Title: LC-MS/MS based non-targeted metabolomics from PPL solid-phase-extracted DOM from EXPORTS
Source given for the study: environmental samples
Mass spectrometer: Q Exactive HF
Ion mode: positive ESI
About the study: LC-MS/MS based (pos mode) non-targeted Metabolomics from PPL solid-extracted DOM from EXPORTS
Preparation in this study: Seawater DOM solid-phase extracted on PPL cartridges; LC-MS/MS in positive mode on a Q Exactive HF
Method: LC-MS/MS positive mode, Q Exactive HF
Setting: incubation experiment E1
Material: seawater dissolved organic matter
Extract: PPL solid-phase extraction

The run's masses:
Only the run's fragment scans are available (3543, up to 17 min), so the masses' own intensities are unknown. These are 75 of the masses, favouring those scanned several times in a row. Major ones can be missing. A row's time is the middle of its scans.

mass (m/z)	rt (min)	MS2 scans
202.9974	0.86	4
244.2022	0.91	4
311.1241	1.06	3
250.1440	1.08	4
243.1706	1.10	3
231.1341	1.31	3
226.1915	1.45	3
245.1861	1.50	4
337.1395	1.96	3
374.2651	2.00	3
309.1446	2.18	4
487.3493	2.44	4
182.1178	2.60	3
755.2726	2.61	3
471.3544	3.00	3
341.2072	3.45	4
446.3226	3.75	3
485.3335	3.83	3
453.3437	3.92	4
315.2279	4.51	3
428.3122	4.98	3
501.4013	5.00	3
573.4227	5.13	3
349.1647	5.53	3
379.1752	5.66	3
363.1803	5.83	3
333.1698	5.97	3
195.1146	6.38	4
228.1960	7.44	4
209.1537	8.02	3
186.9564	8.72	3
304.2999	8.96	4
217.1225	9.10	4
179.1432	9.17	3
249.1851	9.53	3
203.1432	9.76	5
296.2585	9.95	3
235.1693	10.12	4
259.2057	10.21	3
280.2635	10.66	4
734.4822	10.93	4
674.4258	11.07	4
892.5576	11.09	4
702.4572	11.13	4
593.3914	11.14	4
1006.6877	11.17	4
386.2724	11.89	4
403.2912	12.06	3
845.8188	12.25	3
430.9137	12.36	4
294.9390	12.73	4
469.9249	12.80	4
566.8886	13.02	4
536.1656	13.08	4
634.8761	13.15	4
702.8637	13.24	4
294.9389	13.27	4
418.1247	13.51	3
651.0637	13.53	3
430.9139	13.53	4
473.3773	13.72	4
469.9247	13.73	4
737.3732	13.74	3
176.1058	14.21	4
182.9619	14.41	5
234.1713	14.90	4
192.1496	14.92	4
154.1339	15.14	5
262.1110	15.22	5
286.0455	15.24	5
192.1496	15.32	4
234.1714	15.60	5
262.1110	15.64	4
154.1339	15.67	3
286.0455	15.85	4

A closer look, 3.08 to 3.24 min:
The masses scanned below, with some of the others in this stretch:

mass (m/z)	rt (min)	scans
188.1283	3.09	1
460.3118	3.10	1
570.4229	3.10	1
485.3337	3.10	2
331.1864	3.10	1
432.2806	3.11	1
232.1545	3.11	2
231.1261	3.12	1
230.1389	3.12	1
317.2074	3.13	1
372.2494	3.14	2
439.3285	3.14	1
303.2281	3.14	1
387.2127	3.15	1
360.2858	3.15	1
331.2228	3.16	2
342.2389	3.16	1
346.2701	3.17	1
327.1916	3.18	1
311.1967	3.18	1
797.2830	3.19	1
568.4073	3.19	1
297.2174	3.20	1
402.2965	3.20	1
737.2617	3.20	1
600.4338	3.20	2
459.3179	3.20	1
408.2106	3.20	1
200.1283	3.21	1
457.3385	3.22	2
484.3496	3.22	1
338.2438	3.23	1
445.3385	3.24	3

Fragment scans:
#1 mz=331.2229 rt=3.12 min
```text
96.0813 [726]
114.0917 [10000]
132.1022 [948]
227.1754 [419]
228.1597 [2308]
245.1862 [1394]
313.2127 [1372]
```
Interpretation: Ion C16H31N2O5+, likely [M+H]+ of C16H30N2O5; structure open. Estimated probability 0.84.
Annotated peaks: m/z 96.0813 C6H10N+; m/z 114.0917 C6H12NO+; m/z 132.1022 C6H14NO2+; m/z 227.1754 C12H23N2O2+; m/z 228.1597 C12H22NO3+; m/z 245.1862 C12H25N2O3+ (C4H6O2 lost); m/z 313.2127 C16H29N2O4+ (H2O lost)

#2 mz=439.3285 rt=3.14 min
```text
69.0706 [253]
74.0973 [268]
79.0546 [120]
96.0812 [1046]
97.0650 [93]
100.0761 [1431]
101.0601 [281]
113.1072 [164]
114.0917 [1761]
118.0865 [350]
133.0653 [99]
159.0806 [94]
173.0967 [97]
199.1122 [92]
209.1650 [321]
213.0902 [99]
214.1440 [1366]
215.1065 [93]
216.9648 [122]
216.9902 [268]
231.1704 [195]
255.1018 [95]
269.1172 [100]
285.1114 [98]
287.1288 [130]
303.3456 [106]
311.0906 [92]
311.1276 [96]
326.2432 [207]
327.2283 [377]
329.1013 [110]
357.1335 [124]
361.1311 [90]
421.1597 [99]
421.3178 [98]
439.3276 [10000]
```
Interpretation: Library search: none. Ranked ion formulas (unconfirmed): C23H43N4O4+ 0.84. If right, neutral C23H42N4O4, [M+H]+. Under C23H43N4O4+: assigned product ions: 421.3178 C23H41N4O3+, 327.2283 C17H31N2O4+, 231.1704 C11H23N2O3+, 214.1440 C11H20NO3+, 209.1650 C12H21N2O+, 199.1122 C14H15O+, 173.0967 C12H13O+, 159.0806 C11H11O+, 133.0653 C9H9O+, 118.0865 C5H12NO2+, 114.0917 C6H12NO+, 113.1072 C6H13N2+, 101.0601 C5H9O2+, 100.0761 C5H10NO+, 97.0650 C6H9O+, 96.0812 C6H10N+, 79.0546 C6H7+, 74.0973 C4H12N+, 69.0706 C5H9+.

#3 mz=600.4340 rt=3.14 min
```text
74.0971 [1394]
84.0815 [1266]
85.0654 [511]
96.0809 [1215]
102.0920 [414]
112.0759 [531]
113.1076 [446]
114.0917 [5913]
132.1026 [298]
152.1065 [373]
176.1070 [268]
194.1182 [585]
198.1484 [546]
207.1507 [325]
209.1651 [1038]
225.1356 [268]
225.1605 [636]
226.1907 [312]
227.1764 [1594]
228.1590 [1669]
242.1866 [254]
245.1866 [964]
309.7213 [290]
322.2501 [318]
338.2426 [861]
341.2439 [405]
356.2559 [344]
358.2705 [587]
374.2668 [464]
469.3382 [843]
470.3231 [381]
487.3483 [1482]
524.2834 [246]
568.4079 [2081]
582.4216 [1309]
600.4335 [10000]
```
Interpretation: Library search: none. Formula: undetermined. By mass alone: 132.1026 C6H14NO2+, 114.0917 C6H12NO+, 113.1076 C6H13N2+, 112.0759 C6H10NO+, 102.0920 C5H12NO+, 96.0809 C6H10N+, 85.0654 C5H9O+, 84.0815 C5H10N+, 74.0971 C4H12N+. Possible markers: 84.0815 (lysine or pipecolate immonium).

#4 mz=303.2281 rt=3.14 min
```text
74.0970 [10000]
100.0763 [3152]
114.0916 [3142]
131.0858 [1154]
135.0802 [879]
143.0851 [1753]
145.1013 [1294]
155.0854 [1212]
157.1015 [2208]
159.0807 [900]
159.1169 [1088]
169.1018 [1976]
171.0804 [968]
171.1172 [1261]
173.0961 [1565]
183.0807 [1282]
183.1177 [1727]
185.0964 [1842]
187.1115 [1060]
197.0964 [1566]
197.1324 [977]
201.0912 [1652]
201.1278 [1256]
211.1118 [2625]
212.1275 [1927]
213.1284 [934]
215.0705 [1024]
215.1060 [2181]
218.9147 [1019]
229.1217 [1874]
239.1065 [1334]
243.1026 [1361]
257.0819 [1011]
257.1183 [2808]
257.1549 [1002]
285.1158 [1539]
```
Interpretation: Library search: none. Ranked ion formulas (unconfirmed): C15H31N2O4+ 0.14. By mass alone: 114.0916 C6H12NO+, 100.0763 C5H10NO+, 74.0970 C4H12N+.

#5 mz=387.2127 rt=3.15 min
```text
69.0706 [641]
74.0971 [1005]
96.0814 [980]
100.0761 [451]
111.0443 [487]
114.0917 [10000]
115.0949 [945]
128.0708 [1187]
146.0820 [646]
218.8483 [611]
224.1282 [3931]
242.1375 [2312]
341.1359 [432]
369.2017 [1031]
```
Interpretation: Best ion formula, uncertain: C18H31N2O7+. Estimated probability 0.56.
Annotated peaks: m/z 69.0706 C5H9+; m/z 74.0971 C4H12N+; m/z 96.0814 C6H10N+; m/z 100.0761 C5H10NO+; m/z 111.0443 C6H7O2+; m/z 114.0917 C6H12NO+; m/z 128.0708 C6H10NO2+; m/z 146.0820 C6H12NO3+; m/z 224.1282 C12H18NO3+

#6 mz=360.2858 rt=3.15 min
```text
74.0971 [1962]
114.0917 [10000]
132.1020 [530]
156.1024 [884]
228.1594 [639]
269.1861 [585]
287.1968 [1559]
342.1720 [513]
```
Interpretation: Ion C18H38N3O4+, likely [M+NH4]+ of C18H34N2O4; structure open. Estimated probability 0.88.
Annotated peaks: m/z 74.0971 C4H12N+; m/z 114.0917 C6H12NO+; m/z 132.1020 C6H14NO2+; m/z 156.1024 C8H14NO2+; m/z 228.1594 C12H22NO3+; m/z 287.1968 C14H27N2O4+ (C4H11N lost)

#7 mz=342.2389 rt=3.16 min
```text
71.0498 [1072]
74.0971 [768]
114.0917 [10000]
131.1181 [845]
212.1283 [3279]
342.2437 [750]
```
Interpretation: Ion C17H32N3O4+, likely [M+H]+ of C17H31N3O4; structure open. Estimated probability 0.98.
Annotated peaks: m/z 71.0498 C4H7O+; m/z 74.0971 C4H12N+; m/z 114.0917 C6H12NO+; m/z 131.1181 C6H15N2O+; m/z 212.1283 C11H18NO3+; m/z 342.2437 C17H32N3O4+ precursor

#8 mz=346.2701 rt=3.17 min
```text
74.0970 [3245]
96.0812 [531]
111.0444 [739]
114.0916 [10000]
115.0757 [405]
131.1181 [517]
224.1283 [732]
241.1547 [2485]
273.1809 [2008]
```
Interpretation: Best ion formula, uncertain: C17H36N3O4+. Another ion of the same compound would help confirm this. Estimated probability 0.84.
Annotated peaks: m/z 74.0970 C4H12N+; m/z 96.0812 C6H10N+; m/z 111.0444 C6H7O2+; m/z 114.0916 C6H12NO+; m/z 115.0757 C6H11O2+; m/z 131.1181 C6H15N2O+; m/z 273.1809 C13H25N2O4+ (C4H11N lost)

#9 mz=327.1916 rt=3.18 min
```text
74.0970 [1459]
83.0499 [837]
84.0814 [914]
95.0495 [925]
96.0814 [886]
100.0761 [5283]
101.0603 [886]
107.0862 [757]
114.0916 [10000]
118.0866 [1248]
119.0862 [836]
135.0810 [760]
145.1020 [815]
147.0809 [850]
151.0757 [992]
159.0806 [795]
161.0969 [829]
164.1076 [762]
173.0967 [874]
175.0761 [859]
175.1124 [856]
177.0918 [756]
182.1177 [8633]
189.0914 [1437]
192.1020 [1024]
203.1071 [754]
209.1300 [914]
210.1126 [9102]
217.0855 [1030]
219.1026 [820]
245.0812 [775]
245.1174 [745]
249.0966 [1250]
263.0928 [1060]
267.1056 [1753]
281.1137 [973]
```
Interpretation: Best ion formula, uncertain: C16H27N2O5+. This scan alone may not settle the call. Estimated probability 0.82.
Annotated peaks: m/z 74.0970 C4H12N+; m/z 83.0499 C5H7O+; m/z 84.0814 C5H10N+; m/z 95.0495 C6H7O+; m/z 96.0814 C6H10N+; m/z 100.0761 C5H10NO+; m/z 101.0603 C5H9O2+; m/z 107.0862 C8H11+; m/z 114.0916 C6H12NO+; m/z 118.0866 C5H12NO2+; m/z 119.0862 C9H11+; m/z 135.0810 C9H11O+; m/z 145.1020 C11H13+; m/z 147.0809 C10H11O+; m/z 151.0757 C9H11O2+; m/z 159.0806 C11H11O+; m/z 161.0969 C11H13O+; m/z 164.1076 C10H14NO+; m/z 173.0967 C12H13O+; m/z 175.0761 C11H11O2+; m/z 175.1124 C12H15O+; m/z 177.0918 C11H13O2+; m/z 182.1177 C10H16NO2+; m/z 192.1020 C11H14NO2+; m/z 203.1071 C13H15O2+; m/z 209.1300 C11H17N2O2+; m/z 210.1126 C11H16NO3+; m/z 219.1026 C13H15O3+; m/z 245.1174 C15H17O3+

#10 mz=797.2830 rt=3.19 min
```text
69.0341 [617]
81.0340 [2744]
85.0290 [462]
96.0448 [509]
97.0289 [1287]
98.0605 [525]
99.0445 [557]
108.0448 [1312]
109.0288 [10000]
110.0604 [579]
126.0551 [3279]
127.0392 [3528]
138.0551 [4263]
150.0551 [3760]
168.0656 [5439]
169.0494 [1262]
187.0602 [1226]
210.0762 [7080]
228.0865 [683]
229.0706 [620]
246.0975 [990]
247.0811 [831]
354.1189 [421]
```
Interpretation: Best ion formula, uncertain: C32H49N2O21+. Estimated probability 0.55.
Annotated peaks: m/z 69.0341 C4H5O+; m/z 81.0340 C5H5O+; m/z 85.0290 C4H5O2+; m/z 96.0448 C5H6NO+; m/z 97.0289 C5H5O2+; m/z 98.0605 C5H8NO+; m/z 99.0445 C5H7O2+; m/z 108.0448 C6H6NO+; m/z 109.0288 C6H5O2+; m/z 110.0604 C6H8NO+; m/z 126.0551 C6H8NO2+; m/z 127.0392 C6H7O3+; m/z 138.0551 C7H8NO2+; m/z 150.0551 C8H8NO2+; m/z 168.0656 C8H10NO3+; m/z 169.0494 C8H9O4+; m/z 187.0602 C8H11O5+; m/z 210.0762 C10H12NO4+; m/z 228.0865 C10H14NO5+; m/z 229.0706 C10H13O6+; m/z 246.0975 C10H16NO6+; m/z 247.0811 C10H15O7+; m/z 354.1189 C16H20NO8+

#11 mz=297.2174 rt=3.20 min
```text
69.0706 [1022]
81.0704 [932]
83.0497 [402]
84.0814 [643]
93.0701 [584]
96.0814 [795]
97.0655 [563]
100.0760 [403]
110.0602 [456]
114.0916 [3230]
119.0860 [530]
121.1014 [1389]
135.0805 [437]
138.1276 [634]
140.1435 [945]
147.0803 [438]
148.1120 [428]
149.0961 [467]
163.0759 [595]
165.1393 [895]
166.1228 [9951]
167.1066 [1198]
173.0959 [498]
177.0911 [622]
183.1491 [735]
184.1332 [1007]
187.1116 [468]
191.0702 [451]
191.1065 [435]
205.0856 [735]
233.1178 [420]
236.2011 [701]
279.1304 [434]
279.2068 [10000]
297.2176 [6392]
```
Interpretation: The ion is C16H29N2O3+. Estimated probability 0.92.
Annotated peaks: m/z 69.0706 C5H9+; m/z 81.0704 C6H9+; m/z 83.0497 C5H7O+; m/z 84.0814 C5H10N+; m/z 93.0701 C7H9+; m/z 96.0814 C6H10N+; m/z 97.0655 C6H9O+; m/z 100.0760 C5H10NO+; m/z 110.0602 C6H8NO+; m/z 114.0916 C6H12NO+; m/z 119.0860 C9H11+; m/z 121.1014 C9H13+; m/z 135.0805 C9H11O+; m/z 138.1276 C9H16N+; m/z 140.1435 C9H18N+; m/z 147.0803 C10H11O+; m/z 148.1120 C10H14N+; m/z 149.0961 C10H13O+; m/z 163.0759 C10H11O2+; m/z 165.1393 C10H17N2+; m/z 166.1228 C10H16NO+; m/z 167.1066 C10H15O2+; m/z 183.1491 C10H19N2O+; m/z 184.1332 C10H18NO2+; m/z 187.1116 C13H15O+; m/z 236.2011 C15H26NO+ (CH3NO2 lost); m/z 279.2068 C16H27N2O2+ (H2O lost); m/z 297.2176 C16H29N2O3+ precursor

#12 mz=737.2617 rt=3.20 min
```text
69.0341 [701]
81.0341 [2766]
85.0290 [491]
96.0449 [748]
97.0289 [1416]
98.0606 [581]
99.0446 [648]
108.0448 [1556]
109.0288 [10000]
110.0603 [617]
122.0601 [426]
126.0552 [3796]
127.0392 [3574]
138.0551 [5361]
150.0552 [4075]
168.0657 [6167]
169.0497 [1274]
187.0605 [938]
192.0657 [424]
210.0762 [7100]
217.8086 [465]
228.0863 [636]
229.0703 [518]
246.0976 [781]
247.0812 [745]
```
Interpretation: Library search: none. Ranked ion formulas (unconfirmed): C30H45N2O19+ 0.48. By mass alone: 168.0657 C8H10NO3+, 150.0552 C8H8NO2+, 138.0551 C7H8NO2+, 127.0392 C6H7O3+, 126.0552 C6H8NO2+, 110.0603 C6H8NO+, 109.0288 C6H5O2+, 108.0448 C6H6NO+, 99.0446 C5H7O2+, 98.0606 C5H8NO+, 97.0289 C5H5O2+, 96.0449 C5H6NO+, 81.0341 C5H5O+, 69.0341 C4H5O+.

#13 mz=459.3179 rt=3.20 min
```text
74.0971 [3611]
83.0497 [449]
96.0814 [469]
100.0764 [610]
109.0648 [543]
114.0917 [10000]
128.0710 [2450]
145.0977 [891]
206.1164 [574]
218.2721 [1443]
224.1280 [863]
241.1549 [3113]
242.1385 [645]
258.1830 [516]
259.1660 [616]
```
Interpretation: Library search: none. Ranked ion formulas (unconfirmed): C22H43N4O6+ 0.34. By mass alone: 145.0977 C6H13N2O2+, 128.0710 C6H10NO2+, 114.0917 C6H12NO+, 109.0648 C7H9O+, 100.0764 C5H10NO+, 74.0971 C4H12N+.

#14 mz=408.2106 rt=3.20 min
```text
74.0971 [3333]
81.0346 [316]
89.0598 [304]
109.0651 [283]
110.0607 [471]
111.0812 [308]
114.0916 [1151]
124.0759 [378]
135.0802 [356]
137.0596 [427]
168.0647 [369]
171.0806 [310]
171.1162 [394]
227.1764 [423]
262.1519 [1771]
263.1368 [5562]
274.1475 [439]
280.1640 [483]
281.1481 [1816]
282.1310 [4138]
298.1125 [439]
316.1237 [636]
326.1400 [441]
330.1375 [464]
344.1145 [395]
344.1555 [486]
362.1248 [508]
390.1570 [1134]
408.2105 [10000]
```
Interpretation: Ion C18H31N3NaO6+, likely [M+Na]+ of C18H31N3O6; structure open. Another ion of the same compound would help confirm this. Estimated probability 0.76.
Annotated peaks: m/z 74.0971 C4H12N+; m/z 81.0346 C5H5O+; m/z 89.0598 C4H9O2+; m/z 109.0651 C7H9O+; m/z 110.0607 C6H8NO+; m/z 111.0812 C7H11O+; m/z 114.0916 C6H12NO+; m/z 124.0759 C7H10NO+; m/z 135.0802 C9H11O+; m/z 137.0596 C8H9O2+; m/z 168.0647 C6H11NNaO3+; m/z 171.0806 C12H11O+; m/z 227.1764 C12H23N2O2+; m/z 263.1368 C12H20N2NaO3+; m/z 280.1640 C12H23N3NaO3+; m/z 281.1481 C12H22N2NaO4+; m/z 408.2105 C18H31N3NaO6+ precursor

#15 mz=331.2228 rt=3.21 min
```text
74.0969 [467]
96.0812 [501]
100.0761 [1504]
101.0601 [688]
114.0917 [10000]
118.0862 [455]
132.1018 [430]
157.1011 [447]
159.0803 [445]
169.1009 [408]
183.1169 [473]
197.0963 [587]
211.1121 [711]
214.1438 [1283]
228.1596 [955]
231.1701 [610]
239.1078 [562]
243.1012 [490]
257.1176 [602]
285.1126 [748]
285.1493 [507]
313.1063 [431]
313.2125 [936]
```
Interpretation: Ion C16H31N2O5+, likely [M+H]+ of C16H30N2O5; structure open. This scan alone may not settle the call. Estimated probability 0.77.
Annotated peaks: m/z 74.0969 C4H12N+; m/z 96.0812 C6H10N+; m/z 100.0761 C5H10NO+; m/z 101.0601 C5H9O2+; m/z 114.0917 C6H12NO+; m/z 118.0862 C5H12NO2+; m/z 132.1018 C6H14NO2+; m/z 157.1011 C12H13+; m/z 159.0803 C11H11O+; m/z 169.1009 C13H13+; m/z 183.1169 C14H15+; m/z 214.1438 C11H20NO3+; m/z 228.1596 C12H22NO3+; m/z 313.2125 C16H29N2O4+ (H2O lost)

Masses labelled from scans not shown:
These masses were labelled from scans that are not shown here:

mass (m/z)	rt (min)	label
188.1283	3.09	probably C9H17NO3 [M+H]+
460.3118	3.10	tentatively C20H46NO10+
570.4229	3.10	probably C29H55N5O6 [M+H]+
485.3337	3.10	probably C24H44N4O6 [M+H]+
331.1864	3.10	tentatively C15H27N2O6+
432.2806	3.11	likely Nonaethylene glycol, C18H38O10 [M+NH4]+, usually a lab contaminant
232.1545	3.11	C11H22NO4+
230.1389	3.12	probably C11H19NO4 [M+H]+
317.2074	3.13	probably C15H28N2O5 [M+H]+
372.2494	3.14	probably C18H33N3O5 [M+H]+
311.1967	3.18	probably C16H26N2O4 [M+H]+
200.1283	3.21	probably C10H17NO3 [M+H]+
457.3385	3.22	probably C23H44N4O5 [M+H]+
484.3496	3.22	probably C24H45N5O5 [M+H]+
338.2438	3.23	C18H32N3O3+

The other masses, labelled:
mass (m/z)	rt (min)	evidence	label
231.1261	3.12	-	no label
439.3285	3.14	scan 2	no label
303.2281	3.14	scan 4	no label
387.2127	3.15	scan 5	tentatively C18H31N2O7+
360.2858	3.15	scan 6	probably C18H34N2O4 [M+NH4]+
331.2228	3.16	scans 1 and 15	probably C16H30N2O5 [M+H]+
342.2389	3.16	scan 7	probably C17H31N3O4 [M+H]+
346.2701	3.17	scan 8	tentatively C17H36N3O4+
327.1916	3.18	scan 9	tentatively C16H27N2O5+
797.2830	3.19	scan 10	tentatively C32H49N2O21+
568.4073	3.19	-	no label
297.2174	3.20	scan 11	C16H29N2O3+
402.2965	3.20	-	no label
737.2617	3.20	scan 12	no label
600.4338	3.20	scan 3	no label
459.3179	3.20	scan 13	no label
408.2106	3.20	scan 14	probably C18H31N3O6 [M+Na]+
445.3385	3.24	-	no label